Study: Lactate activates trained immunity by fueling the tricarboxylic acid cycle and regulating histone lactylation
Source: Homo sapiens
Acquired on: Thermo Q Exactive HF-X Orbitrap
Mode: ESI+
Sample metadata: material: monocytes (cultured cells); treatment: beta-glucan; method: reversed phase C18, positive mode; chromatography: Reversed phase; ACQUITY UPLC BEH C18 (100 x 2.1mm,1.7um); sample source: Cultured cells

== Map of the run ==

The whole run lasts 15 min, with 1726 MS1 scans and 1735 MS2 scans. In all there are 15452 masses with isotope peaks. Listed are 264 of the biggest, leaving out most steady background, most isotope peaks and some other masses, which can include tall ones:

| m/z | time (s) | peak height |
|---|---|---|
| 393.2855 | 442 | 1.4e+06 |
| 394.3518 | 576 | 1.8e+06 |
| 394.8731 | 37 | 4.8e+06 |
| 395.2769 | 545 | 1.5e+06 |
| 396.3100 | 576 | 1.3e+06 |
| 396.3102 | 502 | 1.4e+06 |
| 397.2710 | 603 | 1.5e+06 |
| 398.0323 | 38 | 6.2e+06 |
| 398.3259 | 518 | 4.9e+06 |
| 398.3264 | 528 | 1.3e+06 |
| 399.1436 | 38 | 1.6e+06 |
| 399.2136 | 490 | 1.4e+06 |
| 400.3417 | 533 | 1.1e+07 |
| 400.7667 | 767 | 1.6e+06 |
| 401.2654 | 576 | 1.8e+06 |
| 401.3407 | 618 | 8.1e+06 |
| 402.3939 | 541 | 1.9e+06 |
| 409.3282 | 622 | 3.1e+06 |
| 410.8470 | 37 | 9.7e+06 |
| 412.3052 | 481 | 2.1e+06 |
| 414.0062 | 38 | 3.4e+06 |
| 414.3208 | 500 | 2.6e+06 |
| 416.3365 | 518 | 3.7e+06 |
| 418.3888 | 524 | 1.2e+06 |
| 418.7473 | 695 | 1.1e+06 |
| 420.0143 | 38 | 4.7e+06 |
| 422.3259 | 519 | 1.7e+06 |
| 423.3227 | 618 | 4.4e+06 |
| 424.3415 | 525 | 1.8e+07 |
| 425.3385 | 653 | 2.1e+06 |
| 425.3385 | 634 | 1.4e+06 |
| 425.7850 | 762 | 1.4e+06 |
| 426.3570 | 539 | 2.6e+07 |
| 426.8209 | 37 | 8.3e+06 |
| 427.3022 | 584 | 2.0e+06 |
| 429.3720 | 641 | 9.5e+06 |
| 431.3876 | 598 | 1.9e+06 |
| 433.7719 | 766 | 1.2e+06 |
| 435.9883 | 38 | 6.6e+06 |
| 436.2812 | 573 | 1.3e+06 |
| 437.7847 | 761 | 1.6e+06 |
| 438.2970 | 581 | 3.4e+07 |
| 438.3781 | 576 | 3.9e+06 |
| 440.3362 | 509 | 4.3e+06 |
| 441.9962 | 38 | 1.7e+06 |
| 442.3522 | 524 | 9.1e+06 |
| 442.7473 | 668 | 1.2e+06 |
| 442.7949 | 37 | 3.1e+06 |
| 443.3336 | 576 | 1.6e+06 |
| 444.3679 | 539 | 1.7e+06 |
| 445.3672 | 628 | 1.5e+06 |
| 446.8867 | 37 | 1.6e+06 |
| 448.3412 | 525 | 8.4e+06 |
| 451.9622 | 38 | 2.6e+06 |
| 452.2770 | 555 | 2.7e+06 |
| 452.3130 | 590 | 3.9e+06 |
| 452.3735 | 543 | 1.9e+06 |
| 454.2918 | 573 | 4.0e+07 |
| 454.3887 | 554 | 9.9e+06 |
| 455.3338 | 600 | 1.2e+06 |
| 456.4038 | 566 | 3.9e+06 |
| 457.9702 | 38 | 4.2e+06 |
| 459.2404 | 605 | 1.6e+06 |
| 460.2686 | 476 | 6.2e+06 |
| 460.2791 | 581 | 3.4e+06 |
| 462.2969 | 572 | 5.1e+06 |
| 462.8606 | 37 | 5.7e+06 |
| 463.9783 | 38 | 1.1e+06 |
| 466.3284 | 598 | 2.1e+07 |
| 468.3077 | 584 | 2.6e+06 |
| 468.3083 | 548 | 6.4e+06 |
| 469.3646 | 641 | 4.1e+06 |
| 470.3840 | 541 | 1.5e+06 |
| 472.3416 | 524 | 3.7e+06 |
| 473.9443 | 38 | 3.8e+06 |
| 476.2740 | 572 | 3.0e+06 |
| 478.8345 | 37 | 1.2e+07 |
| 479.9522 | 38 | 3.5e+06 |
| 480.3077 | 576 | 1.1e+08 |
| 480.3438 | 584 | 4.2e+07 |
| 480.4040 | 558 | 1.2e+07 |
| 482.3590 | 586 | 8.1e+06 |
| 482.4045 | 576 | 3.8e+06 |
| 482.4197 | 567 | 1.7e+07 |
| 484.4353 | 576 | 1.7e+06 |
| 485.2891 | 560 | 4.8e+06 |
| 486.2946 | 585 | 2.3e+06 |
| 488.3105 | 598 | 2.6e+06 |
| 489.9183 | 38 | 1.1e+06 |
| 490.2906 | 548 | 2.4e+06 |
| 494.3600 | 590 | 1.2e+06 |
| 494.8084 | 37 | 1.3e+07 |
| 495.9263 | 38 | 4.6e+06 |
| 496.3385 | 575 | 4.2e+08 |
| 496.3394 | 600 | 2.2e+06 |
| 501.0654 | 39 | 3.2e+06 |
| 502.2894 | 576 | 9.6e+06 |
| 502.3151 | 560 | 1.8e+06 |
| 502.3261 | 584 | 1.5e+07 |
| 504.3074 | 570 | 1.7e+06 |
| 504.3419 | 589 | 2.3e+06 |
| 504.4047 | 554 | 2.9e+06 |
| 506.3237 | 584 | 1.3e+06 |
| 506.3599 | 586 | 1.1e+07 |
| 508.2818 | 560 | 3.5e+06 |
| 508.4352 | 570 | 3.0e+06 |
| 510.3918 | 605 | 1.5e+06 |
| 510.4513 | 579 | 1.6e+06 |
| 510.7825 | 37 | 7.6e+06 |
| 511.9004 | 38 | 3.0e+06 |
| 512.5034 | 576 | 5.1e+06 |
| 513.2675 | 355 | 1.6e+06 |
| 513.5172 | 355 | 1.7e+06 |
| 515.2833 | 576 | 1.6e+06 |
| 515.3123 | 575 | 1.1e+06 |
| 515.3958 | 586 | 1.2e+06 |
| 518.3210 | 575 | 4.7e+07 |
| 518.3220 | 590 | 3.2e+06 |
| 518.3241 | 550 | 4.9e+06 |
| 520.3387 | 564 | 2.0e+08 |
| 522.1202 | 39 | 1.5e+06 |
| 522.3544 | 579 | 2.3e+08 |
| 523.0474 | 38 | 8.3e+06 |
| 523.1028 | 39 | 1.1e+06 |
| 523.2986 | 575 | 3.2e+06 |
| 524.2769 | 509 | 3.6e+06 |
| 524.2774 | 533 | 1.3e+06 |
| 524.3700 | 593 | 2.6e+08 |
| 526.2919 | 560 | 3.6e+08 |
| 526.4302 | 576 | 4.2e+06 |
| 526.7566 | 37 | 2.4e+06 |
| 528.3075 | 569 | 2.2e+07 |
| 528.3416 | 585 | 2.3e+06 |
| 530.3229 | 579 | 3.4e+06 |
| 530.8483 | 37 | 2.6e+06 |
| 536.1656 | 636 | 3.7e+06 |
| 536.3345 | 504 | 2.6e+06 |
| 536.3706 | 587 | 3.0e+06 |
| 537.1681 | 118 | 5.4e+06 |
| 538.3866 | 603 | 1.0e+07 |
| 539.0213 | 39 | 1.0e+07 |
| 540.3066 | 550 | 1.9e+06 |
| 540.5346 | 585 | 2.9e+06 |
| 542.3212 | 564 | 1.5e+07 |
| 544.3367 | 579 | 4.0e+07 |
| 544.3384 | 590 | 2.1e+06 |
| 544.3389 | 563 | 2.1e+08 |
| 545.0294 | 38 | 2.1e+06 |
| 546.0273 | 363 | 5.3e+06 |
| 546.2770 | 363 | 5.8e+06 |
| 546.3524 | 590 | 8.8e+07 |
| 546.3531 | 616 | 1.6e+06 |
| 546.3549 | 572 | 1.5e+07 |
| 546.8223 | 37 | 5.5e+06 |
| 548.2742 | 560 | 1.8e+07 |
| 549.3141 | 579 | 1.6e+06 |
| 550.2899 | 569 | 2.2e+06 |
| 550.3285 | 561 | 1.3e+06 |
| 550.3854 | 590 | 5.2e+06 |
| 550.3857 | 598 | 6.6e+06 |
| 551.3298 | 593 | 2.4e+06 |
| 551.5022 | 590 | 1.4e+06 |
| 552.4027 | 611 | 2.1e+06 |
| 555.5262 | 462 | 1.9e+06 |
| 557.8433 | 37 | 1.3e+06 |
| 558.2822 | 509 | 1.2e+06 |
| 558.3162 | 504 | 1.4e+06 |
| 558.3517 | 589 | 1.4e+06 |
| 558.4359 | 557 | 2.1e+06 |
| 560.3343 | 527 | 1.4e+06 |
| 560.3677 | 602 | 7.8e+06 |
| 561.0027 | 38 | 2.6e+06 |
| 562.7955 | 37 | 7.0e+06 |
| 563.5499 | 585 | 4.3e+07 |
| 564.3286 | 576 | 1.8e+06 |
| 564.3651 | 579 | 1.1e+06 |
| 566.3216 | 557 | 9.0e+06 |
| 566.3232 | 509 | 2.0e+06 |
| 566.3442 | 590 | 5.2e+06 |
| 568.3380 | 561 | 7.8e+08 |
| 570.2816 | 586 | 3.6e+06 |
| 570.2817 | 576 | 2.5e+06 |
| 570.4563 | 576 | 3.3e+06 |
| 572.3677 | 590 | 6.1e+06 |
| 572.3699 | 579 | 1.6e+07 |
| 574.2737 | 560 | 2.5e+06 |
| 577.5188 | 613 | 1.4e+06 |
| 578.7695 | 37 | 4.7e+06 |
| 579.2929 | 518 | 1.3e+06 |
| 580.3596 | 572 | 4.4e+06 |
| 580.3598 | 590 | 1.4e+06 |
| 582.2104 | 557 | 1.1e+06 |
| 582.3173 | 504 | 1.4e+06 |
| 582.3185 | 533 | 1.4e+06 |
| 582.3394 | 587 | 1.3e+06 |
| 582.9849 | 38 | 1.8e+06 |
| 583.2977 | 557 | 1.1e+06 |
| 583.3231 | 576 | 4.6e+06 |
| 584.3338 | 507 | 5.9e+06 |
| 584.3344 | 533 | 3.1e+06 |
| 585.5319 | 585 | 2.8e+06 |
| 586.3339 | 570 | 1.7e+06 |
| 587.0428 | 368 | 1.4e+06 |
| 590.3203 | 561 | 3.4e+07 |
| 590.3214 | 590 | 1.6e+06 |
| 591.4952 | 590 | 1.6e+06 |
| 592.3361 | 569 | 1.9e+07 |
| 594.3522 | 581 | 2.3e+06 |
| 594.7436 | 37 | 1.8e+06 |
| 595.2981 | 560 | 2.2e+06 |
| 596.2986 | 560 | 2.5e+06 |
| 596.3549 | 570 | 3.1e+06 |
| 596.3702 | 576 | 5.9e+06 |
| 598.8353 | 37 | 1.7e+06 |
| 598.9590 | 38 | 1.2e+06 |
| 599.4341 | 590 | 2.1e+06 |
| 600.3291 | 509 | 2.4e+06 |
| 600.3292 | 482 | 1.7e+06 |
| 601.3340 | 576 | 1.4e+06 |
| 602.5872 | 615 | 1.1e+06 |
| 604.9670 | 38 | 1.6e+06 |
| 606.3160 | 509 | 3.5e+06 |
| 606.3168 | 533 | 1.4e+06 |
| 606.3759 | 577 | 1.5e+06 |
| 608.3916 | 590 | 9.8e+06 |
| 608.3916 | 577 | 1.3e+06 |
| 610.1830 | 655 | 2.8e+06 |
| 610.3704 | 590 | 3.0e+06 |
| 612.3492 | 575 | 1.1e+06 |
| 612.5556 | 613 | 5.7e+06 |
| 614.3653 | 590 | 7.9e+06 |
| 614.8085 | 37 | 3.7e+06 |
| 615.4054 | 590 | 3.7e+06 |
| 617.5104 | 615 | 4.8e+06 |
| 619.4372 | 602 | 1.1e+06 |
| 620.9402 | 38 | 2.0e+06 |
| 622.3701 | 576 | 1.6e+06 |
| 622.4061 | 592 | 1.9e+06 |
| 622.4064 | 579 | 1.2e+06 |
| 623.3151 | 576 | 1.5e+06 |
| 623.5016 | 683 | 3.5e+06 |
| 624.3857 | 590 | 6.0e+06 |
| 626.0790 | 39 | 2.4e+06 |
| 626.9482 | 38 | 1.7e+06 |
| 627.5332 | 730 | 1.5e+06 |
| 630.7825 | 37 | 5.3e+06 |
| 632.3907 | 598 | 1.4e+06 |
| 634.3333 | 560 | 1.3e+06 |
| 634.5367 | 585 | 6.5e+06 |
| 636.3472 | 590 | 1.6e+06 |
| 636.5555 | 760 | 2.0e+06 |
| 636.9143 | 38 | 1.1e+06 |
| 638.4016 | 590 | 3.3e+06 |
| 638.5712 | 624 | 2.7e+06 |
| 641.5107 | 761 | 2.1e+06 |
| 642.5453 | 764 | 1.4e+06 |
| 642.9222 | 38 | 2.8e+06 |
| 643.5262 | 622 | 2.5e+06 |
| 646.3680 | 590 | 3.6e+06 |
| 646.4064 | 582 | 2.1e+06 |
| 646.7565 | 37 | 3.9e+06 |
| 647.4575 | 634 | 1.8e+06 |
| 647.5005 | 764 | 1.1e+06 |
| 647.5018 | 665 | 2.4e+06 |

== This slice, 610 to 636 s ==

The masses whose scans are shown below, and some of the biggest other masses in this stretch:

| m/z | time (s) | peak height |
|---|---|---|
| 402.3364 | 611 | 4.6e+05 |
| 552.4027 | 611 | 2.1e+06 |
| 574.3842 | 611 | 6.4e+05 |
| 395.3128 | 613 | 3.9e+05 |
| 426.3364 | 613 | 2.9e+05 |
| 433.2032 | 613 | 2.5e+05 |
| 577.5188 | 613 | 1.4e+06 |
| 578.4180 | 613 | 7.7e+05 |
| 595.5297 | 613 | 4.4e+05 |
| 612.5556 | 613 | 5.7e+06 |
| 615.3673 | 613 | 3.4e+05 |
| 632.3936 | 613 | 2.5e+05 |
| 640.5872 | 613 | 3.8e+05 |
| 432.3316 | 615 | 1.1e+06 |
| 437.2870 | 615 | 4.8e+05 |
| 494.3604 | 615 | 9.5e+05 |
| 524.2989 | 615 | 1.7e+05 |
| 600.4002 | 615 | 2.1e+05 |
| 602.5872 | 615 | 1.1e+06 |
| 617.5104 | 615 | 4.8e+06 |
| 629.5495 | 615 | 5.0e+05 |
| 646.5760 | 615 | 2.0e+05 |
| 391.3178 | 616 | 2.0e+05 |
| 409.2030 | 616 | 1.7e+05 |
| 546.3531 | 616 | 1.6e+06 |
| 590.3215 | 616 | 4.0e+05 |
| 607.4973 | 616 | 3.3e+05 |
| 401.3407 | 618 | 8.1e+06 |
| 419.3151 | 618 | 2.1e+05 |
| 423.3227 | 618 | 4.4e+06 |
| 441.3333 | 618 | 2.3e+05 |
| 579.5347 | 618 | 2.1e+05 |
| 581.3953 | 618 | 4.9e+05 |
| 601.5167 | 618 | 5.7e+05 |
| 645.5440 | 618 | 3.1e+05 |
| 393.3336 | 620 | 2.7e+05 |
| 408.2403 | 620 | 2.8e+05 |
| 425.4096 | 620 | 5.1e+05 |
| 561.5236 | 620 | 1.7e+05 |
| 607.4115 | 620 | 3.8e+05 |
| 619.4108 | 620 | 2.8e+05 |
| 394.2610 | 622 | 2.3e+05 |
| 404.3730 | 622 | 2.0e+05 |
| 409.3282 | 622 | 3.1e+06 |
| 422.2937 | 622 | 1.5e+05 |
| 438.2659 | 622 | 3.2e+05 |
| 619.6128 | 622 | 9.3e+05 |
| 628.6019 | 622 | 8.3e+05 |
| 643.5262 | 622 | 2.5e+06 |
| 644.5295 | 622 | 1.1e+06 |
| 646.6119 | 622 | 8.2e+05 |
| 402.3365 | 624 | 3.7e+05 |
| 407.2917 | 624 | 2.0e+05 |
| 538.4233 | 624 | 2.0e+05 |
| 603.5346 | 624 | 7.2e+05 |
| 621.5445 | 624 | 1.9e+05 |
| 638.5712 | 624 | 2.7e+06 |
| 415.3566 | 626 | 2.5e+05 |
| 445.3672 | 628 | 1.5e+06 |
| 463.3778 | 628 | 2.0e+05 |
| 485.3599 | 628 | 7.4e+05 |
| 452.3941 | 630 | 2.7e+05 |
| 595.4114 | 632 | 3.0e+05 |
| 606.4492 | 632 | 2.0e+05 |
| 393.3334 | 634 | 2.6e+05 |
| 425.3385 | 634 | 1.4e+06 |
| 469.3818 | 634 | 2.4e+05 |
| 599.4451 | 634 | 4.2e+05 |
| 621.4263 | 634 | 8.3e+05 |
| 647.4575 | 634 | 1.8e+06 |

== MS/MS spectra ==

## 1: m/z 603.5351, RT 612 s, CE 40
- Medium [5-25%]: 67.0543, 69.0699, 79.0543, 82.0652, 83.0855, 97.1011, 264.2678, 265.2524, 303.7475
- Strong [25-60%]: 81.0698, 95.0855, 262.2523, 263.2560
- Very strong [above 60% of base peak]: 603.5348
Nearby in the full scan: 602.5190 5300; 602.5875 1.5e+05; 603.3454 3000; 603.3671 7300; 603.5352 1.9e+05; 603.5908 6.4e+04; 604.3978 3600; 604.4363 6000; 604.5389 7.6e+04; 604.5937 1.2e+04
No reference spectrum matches. Formula: undetermined. By mass alone: 97.1011 C7H13+, 95.0855 C7H11+, 83.0855 C6H11+, 82.0652 C5H8N+, 81.0698 C6H9+, 79.0543 C6H7+, 69.0699 C5H9+, 67.0543 C5H7+.

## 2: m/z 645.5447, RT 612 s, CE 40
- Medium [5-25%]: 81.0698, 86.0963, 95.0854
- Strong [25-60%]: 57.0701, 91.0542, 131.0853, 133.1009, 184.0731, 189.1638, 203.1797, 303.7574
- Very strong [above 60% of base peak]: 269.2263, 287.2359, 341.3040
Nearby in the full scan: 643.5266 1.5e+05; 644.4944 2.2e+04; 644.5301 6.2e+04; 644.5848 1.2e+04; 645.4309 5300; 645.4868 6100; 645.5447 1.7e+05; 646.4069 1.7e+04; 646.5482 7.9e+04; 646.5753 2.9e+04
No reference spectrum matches. Formula: undetermined. By mass alone: 133.1009 C10H13+, 131.0853 C10H11+, 95.0854 C7H11+, 91.0542 C7H7+, 86.0963 C5H12N+, 81.0698 C6H9+, 57.0701 C4H9+. Commonly read as 91.0542 (benzyl or tropylium), though other structures fit.

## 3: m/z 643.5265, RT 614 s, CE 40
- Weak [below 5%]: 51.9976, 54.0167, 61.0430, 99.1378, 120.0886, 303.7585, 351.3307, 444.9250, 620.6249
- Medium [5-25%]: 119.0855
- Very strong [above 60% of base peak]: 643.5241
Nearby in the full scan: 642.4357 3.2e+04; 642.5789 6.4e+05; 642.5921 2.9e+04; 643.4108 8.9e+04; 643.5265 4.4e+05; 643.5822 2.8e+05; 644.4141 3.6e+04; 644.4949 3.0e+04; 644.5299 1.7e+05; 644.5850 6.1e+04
The ion is C39H72NaO5+. This scan alone may not settle the call.

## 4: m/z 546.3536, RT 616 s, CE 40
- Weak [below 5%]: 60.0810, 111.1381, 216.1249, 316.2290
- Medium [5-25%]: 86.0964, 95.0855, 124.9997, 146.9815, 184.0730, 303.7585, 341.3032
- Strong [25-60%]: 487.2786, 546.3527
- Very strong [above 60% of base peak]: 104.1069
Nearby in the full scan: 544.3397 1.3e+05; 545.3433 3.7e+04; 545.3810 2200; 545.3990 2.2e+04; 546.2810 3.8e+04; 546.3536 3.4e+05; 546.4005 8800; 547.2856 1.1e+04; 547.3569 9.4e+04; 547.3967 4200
Likely formula C26H54NO7P ([M+Na]+, ion C26H54NNaO7P+). (p = 0.95). Class: Glycerophospholipids.
Annotated peaks: 546.3527 C26H54NNaO7P+ precursor; 487.2786 C23H45NaO7P+ (loss of C3H9N); 146.9815 C2H5NaO4P+; 104.1069 C5H14NO+; 95.0855 C7H11+; 86.0964 C5H12N+; 60.0810 C3H10N+

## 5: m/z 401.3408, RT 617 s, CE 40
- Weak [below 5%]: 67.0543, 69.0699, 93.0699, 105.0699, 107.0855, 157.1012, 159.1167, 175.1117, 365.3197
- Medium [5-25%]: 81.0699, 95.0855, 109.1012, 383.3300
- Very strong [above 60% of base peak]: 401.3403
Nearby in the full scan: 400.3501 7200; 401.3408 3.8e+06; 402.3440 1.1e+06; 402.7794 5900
Likely formula C27H44O2 ([M+H]+, ion C27H45O2+). (p = 0.83).
Annotated peaks: 401.3403 C27H45O2+ precursor; 383.3300 C27H43O+ (loss of H2O); 365.3197 C27H41+ (loss of 2 H2O); 175.1117 C12H15O+; 159.1167 C12H15+; 157.1012 C12H13+; 109.1012 C8H13+; 107.0855 C8H11+; 105.0699 C8H9+; 95.0855 C7H11+; 93.0699 C7H9+; 81.0699 C6H9+; 69.0699 C5H9+; 67.0543 C5H7+
Structure candidates for C27H44O2 [M+H]+, most likely first: 5alpha-Cholestane-3,6-dione, CC(C)CCCC(C)C1CCC2C3CC(=O)C4CC(=O)CCC4(C)C3CCC12C (0.14); CC(C)CCCC(C)C1CCC2C3CCC4(O)C(=O)C=CCC4(C)C3CCC12C (0.07); CC(C)CCCC(C)C1CCC2C3C(C=O)=C4CC(O)CCC4(C)C3CCC12C (0.04); alfacalcidol, C=C1C(=CC=C2CCCC3(C)C2CCC3C(C)CCCC(C)C)CC(O)CC1O (0.04); CC(C)CCCC(C)C1CCC2C3CCC45OC4C(=O)CCC5(C)C3CCC12C (0.03); not listed (0.68)

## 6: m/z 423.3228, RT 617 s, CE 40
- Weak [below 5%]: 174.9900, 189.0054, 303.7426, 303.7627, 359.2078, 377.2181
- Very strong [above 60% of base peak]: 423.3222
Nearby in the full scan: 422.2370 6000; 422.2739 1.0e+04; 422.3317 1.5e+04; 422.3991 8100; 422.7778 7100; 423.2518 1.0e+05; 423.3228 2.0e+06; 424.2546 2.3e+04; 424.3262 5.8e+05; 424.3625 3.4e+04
Elutes with scan 5, and together they fit one molecule, C27H44O2, as [M+H]+ there and [M+Na]+ here. So this ion is probably C27H44NaO2+.

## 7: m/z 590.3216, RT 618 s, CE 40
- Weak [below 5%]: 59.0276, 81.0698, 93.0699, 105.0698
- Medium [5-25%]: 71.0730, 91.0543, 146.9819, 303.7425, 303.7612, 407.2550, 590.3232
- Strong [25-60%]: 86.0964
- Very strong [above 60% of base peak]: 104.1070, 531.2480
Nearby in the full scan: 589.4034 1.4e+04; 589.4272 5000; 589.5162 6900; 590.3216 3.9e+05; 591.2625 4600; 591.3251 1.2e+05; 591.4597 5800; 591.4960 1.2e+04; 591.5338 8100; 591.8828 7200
Probably LPC 22:6, C30H50NO7P, as [M+Na]+. (p = 0.85).
Annotated peaks: 590.3232 C30H50NNaO7P+ precursor; 531.2480 C27H41NaO7P+ (loss of C3H9N); 146.9819 C2H5NaO4P+; 104.1070 C5H14NO+; 91.0543 C7H7+; 86.0964 C5H12N+

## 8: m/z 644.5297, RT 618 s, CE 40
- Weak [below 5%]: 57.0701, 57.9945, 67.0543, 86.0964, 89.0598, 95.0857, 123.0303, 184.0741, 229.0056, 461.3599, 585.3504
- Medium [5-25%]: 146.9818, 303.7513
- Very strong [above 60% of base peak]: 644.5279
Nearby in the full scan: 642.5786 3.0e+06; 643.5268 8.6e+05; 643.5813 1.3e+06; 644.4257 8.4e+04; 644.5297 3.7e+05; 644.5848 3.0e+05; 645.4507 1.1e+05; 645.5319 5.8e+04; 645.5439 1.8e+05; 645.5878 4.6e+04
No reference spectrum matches. Formula: undetermined. By mass alone: 95.0857 C7H11+, 89.0598 C4H9O2+, 86.0964 C5H12N+, 67.0543 C5H7+, 57.0701 C4H9+. Commonly read as 89.0598 (polyethylene glycol unit), though other structures fit. The spectrum may be mixed.

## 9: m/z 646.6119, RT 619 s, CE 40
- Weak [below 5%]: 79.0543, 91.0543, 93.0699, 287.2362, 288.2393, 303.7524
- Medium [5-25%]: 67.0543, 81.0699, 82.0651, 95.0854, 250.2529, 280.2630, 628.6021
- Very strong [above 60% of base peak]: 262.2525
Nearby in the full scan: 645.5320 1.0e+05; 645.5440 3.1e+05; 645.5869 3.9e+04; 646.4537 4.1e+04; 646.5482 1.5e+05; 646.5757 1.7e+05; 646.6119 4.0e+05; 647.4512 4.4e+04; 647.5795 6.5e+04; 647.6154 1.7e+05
Likely formula C42H79NO3 ([M+H]+, ion C42H80NO3+). (p = 0.92).
Annotated peaks: 628.6021 C42H78NO2+ (loss of H2O); 280.2630 C18H34NO+; 262.2525 C18H32N+; 250.2529 C17H32N+; 95.0854 C7H11+; 93.0699 C7H9+; 82.0651 C5H8N+; 81.0699 C6H9+; 79.0543 C6H7+; 67.0543 C5H7+

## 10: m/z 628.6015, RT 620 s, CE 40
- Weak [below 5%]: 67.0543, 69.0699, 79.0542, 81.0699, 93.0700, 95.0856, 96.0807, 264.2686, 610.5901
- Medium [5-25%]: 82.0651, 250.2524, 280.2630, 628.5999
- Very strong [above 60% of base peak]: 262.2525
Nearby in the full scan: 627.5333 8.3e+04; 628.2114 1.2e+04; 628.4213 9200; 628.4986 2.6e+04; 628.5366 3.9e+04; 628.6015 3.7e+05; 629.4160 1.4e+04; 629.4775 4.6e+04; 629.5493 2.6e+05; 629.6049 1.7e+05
Elutes with scan 9, and together they fit one molecule, C42H79NO3, as [M+H]+ there and [M+H-H2O]+ here. That would make the ion C42H78NO2+.
Annotated peaks: 628.5999 C42H78NO2+ precursor; 280.2630 C18H34NO+; 262.2525 C18H32N+; 250.2524 C17H32N+; 82.0651 C5H8N+; 81.0699 C6H9+; 67.0543 C5H7+

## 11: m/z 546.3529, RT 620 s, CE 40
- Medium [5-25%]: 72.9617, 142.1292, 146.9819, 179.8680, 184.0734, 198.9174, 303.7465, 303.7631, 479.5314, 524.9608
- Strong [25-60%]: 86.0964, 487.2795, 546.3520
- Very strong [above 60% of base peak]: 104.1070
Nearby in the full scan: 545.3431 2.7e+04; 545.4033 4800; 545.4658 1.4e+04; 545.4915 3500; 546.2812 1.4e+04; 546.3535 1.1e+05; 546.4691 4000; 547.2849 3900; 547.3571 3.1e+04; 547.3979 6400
Tentatively the lipid LPC 18:0 (C26H54NO7P, [M+Na]+). (p = 0.59).
Annotated peaks: 546.3520 C26H54NNaO7P+ precursor; 487.2795 C23H45NaO7P+ (loss of C3H9N); 146.9819 C2H5NaO4P+; 104.1070 C5H14NO+; 86.0964 C5H12N+

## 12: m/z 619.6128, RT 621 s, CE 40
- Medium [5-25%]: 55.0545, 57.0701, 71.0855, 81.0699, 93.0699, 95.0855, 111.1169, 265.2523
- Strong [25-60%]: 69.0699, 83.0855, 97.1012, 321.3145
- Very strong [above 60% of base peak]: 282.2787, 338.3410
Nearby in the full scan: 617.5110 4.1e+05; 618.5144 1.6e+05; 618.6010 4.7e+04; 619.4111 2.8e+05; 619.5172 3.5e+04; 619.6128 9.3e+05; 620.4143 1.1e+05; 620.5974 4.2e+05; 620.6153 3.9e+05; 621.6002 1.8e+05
Likely formula C40H78N2O2 ([M+H]+, ion C40H79N2O2+). (p = 0.72).
Annotated peaks: 338.3410 C22H44NO+; 321.3145 C22H41O+; 282.2787 C18H36NO+; 265.2523 C18H33O+; 111.1169 C8H15+; 97.1012 C7H13+; 95.0855 C7H11+; 93.0699 C7H9+; 83.0855 C6H11+; 81.0699 C6H9+; 71.0855 C5H11+; 69.0699 C5H9+; 57.0701 C4H9+; 55.0545 C4H7+

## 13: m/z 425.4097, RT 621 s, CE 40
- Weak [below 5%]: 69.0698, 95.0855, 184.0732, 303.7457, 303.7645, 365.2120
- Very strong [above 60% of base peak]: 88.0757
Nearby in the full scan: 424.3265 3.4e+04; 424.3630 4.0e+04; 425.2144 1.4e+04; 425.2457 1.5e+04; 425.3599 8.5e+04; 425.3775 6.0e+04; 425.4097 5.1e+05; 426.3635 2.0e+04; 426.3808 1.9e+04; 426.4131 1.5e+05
Ion formula probably C26H53N2O2+. (p = 0.80).
Annotated peaks: 88.0757 C4H10NO+

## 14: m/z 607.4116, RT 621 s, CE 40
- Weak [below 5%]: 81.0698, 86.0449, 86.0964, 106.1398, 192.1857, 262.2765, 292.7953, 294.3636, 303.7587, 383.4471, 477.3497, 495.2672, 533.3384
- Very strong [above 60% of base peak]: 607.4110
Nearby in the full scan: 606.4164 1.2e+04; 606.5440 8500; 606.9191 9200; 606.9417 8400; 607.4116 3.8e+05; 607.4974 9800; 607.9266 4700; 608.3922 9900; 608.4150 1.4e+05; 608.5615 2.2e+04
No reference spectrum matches. Formula: undetermined. By mass alone: 86.0964 C5H12N+, 81.0698 C6H9+. Commonly read as 86.0964 (leucine or isoleucine immonium), though other structures fit.

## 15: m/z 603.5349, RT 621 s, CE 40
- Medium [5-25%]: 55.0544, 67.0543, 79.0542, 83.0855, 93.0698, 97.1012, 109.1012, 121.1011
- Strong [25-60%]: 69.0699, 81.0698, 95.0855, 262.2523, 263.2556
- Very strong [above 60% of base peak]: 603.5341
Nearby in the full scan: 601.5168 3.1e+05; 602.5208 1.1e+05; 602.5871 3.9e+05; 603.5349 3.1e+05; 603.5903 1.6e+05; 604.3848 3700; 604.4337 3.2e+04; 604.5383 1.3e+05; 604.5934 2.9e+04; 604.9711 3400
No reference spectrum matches. Formula: undetermined. By mass alone: 121.1011 C9H13+, 109.1012 C8H13+, 97.1012 C7H13+, 95.0855 C7H11+, 93.0698 C7H9+, 83.0855 C6H11+, 81.0698 C6H9+, 79.0542 C6H7+, 69.0699 C5H9+, 67.0543 C5H7+, 55.0544 C4H7+.

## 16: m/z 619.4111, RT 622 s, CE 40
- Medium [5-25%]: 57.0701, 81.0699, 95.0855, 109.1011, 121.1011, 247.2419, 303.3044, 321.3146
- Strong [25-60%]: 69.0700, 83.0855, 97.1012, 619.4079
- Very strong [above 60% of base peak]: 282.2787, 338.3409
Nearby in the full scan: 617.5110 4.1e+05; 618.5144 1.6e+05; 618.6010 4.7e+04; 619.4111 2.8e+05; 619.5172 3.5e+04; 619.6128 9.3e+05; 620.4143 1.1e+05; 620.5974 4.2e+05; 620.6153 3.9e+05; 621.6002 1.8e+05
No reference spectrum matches. Tentative formulas, best first: C38H55N2O5+ 0.20. By mass alone: 121.1011 C9H13+, 109.1011 C8H13+, 97.1012 C7H13+, 95.0855 C7H11+, 83.0855 C6H11+, 81.0699 C6H9+, 69.0700 C5H9+, 57.0701 C4H9+. The spectrum may be mixed.

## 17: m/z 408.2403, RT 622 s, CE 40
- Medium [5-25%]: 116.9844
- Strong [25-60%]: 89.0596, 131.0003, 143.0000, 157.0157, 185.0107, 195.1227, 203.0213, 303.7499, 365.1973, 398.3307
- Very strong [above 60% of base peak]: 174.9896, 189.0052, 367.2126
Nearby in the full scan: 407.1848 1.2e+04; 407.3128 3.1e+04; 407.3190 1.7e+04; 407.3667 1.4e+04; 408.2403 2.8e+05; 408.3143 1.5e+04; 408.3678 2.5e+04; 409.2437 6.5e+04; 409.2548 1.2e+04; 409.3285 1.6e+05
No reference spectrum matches. Formula: undetermined. By mass alone: 89.0596 C4H9O2+. Commonly read as 89.0596 (polyethylene glycol unit), though other structures fit.

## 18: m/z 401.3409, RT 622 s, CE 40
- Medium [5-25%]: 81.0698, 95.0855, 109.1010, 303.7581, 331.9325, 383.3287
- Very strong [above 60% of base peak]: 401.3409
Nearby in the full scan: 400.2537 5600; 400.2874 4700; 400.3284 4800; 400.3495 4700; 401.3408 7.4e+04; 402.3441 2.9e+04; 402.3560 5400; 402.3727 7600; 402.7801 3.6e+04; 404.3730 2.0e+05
The ion is C27H45O2+.

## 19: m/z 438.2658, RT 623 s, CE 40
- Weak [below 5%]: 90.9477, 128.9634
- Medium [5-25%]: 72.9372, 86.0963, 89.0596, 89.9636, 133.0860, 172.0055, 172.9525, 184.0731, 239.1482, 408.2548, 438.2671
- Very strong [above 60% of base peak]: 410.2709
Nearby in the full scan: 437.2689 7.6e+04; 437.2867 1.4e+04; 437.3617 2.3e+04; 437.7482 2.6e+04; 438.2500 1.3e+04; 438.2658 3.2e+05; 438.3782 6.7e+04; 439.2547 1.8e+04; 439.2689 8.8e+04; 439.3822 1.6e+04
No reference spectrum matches. Tentative formulas, best first: C24H40NO4S+ 0.15. Precursor loses CO to 410.2709. By mass alone: 133.0860 C6H13O3+, 89.0596 C4H9O2+, 86.0963 C5H12N+.

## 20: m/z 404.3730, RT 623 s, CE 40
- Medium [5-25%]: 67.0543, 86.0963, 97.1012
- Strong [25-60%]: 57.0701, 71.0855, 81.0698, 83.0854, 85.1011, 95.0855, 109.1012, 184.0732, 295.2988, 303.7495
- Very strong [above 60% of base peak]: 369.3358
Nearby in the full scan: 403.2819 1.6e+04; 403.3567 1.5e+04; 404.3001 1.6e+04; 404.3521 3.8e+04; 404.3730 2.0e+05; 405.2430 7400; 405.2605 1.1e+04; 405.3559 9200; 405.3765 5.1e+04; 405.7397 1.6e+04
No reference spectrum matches. Tentative formulas, best first: C23H50NO4+ 0.86. Assuming C23H50NO4+: peaks explained: 369.3358 C23H45O3+, 295.2988 C20H39O+, 109.1012 C8H13+, 97.1012 C7H13+, 95.0855 C7H11+, 85.1011 C6H13+, 83.0854 C6H11+, 81.0698 C6H9+, 71.0855 C5H11+, 67.0543 C5H7+, 57.0701 C4H9+. Precursor loses H2O + NH3 to 369.3358.

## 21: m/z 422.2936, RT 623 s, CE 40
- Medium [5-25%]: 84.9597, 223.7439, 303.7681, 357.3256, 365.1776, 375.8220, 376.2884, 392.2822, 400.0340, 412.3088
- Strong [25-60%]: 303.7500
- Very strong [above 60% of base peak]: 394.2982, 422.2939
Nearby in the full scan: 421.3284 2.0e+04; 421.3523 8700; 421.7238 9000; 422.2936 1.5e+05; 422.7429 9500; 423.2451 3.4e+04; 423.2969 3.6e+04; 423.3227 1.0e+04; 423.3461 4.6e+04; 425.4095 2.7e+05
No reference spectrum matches. Tentative formulas, best first: C21H44NO5S+ 0.18. Precursor loses CO to 394.2982, CH2O to 392.2822, CH2O2 to 376.2884.

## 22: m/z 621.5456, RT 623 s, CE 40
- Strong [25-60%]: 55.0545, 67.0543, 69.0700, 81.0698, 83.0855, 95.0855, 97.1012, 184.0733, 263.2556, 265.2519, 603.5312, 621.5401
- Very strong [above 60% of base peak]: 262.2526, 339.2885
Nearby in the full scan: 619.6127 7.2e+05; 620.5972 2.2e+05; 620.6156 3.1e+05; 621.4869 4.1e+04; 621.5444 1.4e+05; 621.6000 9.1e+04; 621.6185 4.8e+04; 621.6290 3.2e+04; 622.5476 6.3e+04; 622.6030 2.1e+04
Appears at about the same time as scan 3, and the two masses fit one molecule, C39H72O5, as [M+Na]+ there and [M+H]+ here. Without that clue: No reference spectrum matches. Formula: undetermined. By mass alone: 97.1012 C7H13+, 95.0855 C7H11+, 83.0855 C6H11+, 81.0698 C6H9+, 69.0700 C5H9+, 67.0543 C5H7+, 55.0545 C4H7+. The spectrum may be mixed.

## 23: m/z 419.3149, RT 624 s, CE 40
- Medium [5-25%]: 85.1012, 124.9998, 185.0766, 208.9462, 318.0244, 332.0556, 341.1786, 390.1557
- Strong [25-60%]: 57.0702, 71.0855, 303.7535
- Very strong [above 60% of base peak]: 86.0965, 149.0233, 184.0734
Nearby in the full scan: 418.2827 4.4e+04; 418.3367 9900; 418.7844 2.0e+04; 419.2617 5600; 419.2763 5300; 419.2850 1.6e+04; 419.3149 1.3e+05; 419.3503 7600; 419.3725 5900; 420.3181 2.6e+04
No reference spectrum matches. Formula: undetermined. By mass alone: 86.0965 C5H12N+, 85.1012 C6H13+, 71.0855 C5H11+, 57.0702 C4H9+.

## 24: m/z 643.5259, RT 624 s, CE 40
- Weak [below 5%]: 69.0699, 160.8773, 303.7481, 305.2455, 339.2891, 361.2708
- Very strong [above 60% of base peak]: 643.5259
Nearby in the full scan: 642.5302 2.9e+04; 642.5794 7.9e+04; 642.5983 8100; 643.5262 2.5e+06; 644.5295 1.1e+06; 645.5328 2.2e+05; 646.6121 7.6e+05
Ion formula probably C39H72NaO5+.
Annotated peaks: 643.5259 C39H72NaO5+ precursor; 361.2708 C21H38NaO3+; 339.2891 C21H39O3+; 305.2455 C18H34NaO2+; 69.0699 C5H9+

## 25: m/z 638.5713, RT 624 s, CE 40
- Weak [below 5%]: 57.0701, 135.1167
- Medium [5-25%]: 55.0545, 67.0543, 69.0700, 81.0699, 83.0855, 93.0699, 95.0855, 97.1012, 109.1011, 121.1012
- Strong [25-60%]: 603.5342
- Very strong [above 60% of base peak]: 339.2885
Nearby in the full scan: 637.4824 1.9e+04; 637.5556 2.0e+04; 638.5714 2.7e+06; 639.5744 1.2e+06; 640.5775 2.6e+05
Comes out with scan 3, and the two masses fit one molecule, C39H72O5, as [M+Na]+ there and [M+NH4]+ here. Lipid: DG 18:1_18:1 (C39H72O5, [M+NH4]+). Chain lengths come from the fragments; sn-positions and double-bond positions are open.
Annotated peaks: 603.5342 C39H71O4+ (loss of H2O + NH3); 339.2885 C21H39O3+; 135.1167 C10H15+; 121.1012 C9H13+; 109.1011 C8H13+; 97.1012 C7H13+; 95.0855 C7H11+; 93.0699 C7H9+; 83.0855 C6H11+; 81.0699 C6H9+; 69.0700 C5H9+; 67.0543 C5H7+; 57.0701 C4H9+; 55.0545 C4H7+

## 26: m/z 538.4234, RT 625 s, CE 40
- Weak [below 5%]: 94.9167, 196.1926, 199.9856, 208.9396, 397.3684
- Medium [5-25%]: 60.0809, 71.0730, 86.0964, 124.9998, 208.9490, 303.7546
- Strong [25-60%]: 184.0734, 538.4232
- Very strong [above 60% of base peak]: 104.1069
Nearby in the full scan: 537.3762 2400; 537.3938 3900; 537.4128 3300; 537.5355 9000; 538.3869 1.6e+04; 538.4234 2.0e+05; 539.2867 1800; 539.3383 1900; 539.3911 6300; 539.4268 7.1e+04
Likely formula C28H60NO6P ([M+H]+, ion C28H61NO6P+). (p = 0.86).
Annotated peaks: 538.4232 C28H61NO6P+ precursor; 397.3684 C25H49O3+; 124.9998 C2H6O4P+; 104.1069 C5H14NO+; 86.0964 C5H12N+; 60.0809 C3H10N+

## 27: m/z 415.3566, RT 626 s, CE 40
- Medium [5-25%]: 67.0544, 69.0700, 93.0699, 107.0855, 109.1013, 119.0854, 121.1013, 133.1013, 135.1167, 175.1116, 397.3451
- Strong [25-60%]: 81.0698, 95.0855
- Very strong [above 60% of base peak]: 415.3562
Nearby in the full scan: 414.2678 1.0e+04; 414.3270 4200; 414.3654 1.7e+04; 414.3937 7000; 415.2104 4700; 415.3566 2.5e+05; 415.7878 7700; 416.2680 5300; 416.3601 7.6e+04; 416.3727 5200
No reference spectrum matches. Formula: undetermined. Precursor loses H2O to 397.3451. By mass alone: 135.1167 C10H15+, 133.1013 C10H13+, 121.1013 C9H13+, 119.0854 C9H11+, 109.1013 C8H13+, 107.0855 C8H11+, 95.0855 C7H11+, 93.0699 C7H9+, 81.0698 C6H9+, 69.0700 C5H9+, 67.0544 C5H7+.

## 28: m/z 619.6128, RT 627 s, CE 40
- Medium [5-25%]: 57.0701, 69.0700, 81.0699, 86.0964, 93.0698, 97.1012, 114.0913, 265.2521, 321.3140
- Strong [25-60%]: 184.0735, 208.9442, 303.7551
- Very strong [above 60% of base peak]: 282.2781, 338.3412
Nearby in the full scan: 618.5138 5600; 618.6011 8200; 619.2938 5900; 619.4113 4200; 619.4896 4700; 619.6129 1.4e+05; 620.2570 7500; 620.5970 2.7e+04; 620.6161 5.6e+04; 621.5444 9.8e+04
Likely formula C40H78N2O2 ([M+H]+, ion C40H79N2O2+). (p = 0.73).
Annotated peaks: 338.3412 C22H44NO+; 321.3140 C22H41O+; 282.2781 C18H36NO+; 265.2521 C18H33O+; 114.0913 C6H12NO+; 97.1012 C7H13+; 93.0698 C7H9+; 86.0964 C5H12N+; 81.0699 C6H9+; 69.0700 C5H9+; 57.0701 C4H9+

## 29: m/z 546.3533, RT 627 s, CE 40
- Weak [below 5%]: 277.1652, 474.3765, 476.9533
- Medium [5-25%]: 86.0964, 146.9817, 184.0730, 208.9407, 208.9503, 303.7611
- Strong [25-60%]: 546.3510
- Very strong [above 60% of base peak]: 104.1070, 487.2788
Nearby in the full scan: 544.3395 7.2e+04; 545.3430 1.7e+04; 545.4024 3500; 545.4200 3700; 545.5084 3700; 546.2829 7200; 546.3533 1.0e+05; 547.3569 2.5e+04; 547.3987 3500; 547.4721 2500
Tentatively the lipid LPC 18:0 (C26H54NO7P, [M+Na]+). (p = 0.61).
Annotated peaks: 546.3510 C26H54NNaO7P+ precursor; 487.2788 C23H45NaO7P+ (loss of C3H9N); 146.9817 C2H5NaO4P+; 104.1070 C5H14NO+; 86.0964 C5H12N+

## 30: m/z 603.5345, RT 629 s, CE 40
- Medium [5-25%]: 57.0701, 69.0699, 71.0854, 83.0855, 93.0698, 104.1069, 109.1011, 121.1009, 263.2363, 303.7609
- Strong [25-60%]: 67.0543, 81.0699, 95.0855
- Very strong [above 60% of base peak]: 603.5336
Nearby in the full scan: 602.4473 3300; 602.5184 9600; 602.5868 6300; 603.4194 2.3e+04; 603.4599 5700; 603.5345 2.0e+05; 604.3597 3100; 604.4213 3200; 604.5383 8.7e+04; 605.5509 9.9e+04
Comes out with scan 25, and together they fit one molecule, C39H72O5, as [M+NH4]+ there and [M+H-H2O]+ here. Without that clue: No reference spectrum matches. Formula: undetermined. By mass alone: 121.1009 C9H13+, 109.1011 C8H13+, 104.1069 C5H14NO+, 95.0855 C7H11+, 93.0698 C7H9+, 83.0855 C6H11+, 81.0699 C6H9+, 71.0854 C5H11+, 69.0699 C5H9+, 67.0543 C5H7+, 57.0701 C4H9+. Commonly read as 104.1069 (choline), though other structures fit.

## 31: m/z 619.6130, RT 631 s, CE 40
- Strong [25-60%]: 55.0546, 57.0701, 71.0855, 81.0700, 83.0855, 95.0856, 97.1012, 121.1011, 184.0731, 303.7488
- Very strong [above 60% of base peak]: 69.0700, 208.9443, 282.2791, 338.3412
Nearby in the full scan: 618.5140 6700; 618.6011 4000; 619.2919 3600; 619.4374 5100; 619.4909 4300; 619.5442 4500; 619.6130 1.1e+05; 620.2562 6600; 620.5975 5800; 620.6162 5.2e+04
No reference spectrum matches. Tentative formulas, best first: C40H79N2O2+ 0.64. Top candidate: [M+H]+ of C40H78N2O2. Assuming C40H79N2O2+: fragment formulas: 338.3412 C22H44NO+, 282.2791 C18H36NO+, 121.1011 C9H13+, 97.1012 C7H13+, 95.0856 C7H11+, 83.0855 C6H11+, 81.0700 C6H9+, 71.0855 C5H11+, 69.0700 C5H9+, 57.0701 C4H9+, 55.0546 C4H7+.

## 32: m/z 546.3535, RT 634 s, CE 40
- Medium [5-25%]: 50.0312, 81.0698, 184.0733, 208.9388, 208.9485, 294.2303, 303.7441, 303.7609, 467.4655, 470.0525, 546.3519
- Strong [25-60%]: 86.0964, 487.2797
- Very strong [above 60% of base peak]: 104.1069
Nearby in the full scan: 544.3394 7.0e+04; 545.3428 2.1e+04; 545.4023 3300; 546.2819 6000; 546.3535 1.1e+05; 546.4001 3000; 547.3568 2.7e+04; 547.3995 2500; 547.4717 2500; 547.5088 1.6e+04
Tentatively the lipid PC O-18:0 (C26H54NO7P, [M+Na]+). (p = 0.58).
Annotated peaks: 546.3519 C26H54NNaO7P+ precursor; 487.2797 C23H45NaO7P+ (loss of C3H9N); 104.1069 C5H14NO+; 86.0964 C5H12N+; 81.0698 C6H9+

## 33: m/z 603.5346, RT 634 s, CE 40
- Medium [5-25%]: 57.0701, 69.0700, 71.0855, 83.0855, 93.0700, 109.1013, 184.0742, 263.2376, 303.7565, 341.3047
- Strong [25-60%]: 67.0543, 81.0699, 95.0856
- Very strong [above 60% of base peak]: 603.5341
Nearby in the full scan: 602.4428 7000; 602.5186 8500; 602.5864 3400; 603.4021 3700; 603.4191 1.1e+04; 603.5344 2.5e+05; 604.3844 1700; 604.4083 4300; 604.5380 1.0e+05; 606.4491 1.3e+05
Comes out with scan 25, and together they fit one molecule, C39H72O5, as [M+NH4]+ there and [M+H-H2O]+ here. Without that clue: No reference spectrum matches. Formula: undetermined. By mass alone: 109.1013 C8H13+, 95.0856 C7H11+, 93.0700 C7H9+, 83.0855 C6H11+, 81.0699 C6H9+, 71.0855 C5H11+, 69.0700 C5H9+, 67.0543 C5H7+, 57.0701 C4H9+.

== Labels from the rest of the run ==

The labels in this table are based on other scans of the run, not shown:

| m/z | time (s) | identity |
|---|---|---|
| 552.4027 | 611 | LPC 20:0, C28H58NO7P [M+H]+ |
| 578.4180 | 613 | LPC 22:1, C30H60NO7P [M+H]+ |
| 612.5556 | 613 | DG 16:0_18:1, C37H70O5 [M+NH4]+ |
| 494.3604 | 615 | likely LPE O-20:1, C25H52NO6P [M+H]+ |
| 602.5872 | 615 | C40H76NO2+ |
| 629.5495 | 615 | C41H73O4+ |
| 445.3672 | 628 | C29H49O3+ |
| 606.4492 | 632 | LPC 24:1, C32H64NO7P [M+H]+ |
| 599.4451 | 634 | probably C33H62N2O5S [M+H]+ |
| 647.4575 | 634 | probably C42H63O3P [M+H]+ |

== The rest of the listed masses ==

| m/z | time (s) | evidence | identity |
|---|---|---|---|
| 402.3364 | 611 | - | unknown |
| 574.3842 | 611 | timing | probably [M+Na]+ of the molecule that gives 552.4027 (LPC 20:0) |
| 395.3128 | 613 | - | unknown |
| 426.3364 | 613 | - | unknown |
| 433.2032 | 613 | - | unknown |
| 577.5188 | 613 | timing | probably [M+H-H2O]+ of the molecule that gives 612.5556 (DG 16:0_18:1) |
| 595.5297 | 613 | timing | probably [M+H]+ of the molecule that gives 612.5556 (DG 16:0_18:1) |
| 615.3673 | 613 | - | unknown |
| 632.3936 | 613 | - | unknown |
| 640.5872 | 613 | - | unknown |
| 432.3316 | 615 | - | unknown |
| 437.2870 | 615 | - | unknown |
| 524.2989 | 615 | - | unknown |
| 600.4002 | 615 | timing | probably [M+Na]+ of the molecule that gives 578.4180 (LPC 22:1) |
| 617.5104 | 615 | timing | probably [M+Na]+ of the molecule that gives 612.5556 (DG 16:0_18:1) |
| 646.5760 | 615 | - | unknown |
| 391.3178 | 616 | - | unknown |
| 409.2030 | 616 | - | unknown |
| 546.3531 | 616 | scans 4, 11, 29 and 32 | tentatively LPC 18:0, C26H54NO7P [M+Na]+ |
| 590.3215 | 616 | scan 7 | likely LPC 22:6, C30H50NO7P [M+Na]+ |
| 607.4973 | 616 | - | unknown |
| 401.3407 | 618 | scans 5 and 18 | probably C27H44O2 [M+H]+ |
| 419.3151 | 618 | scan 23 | unknown |
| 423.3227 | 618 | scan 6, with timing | probably [M+Na]+ of the molecule that gives 401.3407 (C27H44O2) |
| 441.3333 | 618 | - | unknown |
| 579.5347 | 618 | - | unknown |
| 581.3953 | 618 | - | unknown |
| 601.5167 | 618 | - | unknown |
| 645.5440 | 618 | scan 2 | unknown |
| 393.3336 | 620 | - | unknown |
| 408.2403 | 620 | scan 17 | unknown |
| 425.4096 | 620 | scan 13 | tentatively C26H53N2O2+ |
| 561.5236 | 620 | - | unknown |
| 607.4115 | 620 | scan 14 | unknown |
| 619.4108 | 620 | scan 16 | unknown |
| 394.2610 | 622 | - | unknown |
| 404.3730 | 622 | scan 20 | unknown |
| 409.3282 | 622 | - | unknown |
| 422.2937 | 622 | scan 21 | unknown |
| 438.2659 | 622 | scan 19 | unknown |
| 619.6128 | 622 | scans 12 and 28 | probably C40H78N2O2 [M+H]+ |
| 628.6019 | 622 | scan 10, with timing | probably [M+H-H2O]+ of the molecule that gives 646.6119 (C42H79NO3) |
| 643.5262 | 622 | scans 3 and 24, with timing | probably [M+Na]+ of the molecule that gives 638.5712 (DG 18:1_18:1) |
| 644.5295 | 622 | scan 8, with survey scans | probably an isotope peak of 643.5262 |
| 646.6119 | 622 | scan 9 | probably C42H79NO3 [M+H]+ |
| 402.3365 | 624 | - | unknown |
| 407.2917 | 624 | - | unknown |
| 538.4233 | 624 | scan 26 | probably C28H60NO6P [M+H]+ |
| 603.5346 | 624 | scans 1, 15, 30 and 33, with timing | probably [M+H-H2O]+ of the molecule that gives 638.5712 (DG 18:1_18:1) |
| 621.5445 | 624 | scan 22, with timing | probably [M+H]+ of the molecule that gives 638.5712 (DG 18:1_18:1) |
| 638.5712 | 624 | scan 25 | DG 18:1_18:1, C39H72O5 [M+NH4]+ |
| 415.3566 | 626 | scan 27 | unknown |
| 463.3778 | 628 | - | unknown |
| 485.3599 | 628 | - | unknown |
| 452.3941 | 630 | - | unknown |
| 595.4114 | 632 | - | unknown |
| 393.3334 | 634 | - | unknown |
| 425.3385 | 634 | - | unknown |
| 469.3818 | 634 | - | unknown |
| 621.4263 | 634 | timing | probably [M+Na]+ of the molecule that gives 599.4451 (C33H62N2O5S) |

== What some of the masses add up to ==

- At 611 s, 2 masses probably come from one molecule, LPC 20:0 (C28H58NO7P): 552.4027 [M+H]+ and 574.3842 [M+Na]+.
- At 613 s, 4 masses probably come from one molecule, DG 16:0_18:1 (C37H70O5): 612.5556 [M+NH4]+, 595.5297 [M+H]+, 617.5104 [M+Na]+ and 577.5188 [M+H-H2O]+.
- At 613 s, 2 masses probably come from one molecule, LPC 22:1 (C30H60NO7P): 578.4180 [M+H]+ and 600.4002 [M+Na]+.
- At 618 s, 2 masses probably come from one molecule, C27H44O2: 401.3407 [M+H]+ and 423.3227 [M+Na]+.
- At 622 s, 2 masses probably come from one molecule, C42H79NO3: 646.6119 [M+H]+ and 628.6019 [M+H-H2O]+.
- At 624 s, 4 masses probably come from one molecule, DG 18:1_18:1 (C39H72O5): 638.5712 [M+NH4]+, 621.5445 [M+H]+, 643.5262 [M+Na]+ and 603.5346 [M+H-H2O]+.
- At 634 s, 2 masses probably come from one molecule, C33H62N2O5S: 599.4451 [M+H]+ and 621.4263 [M+Na]+.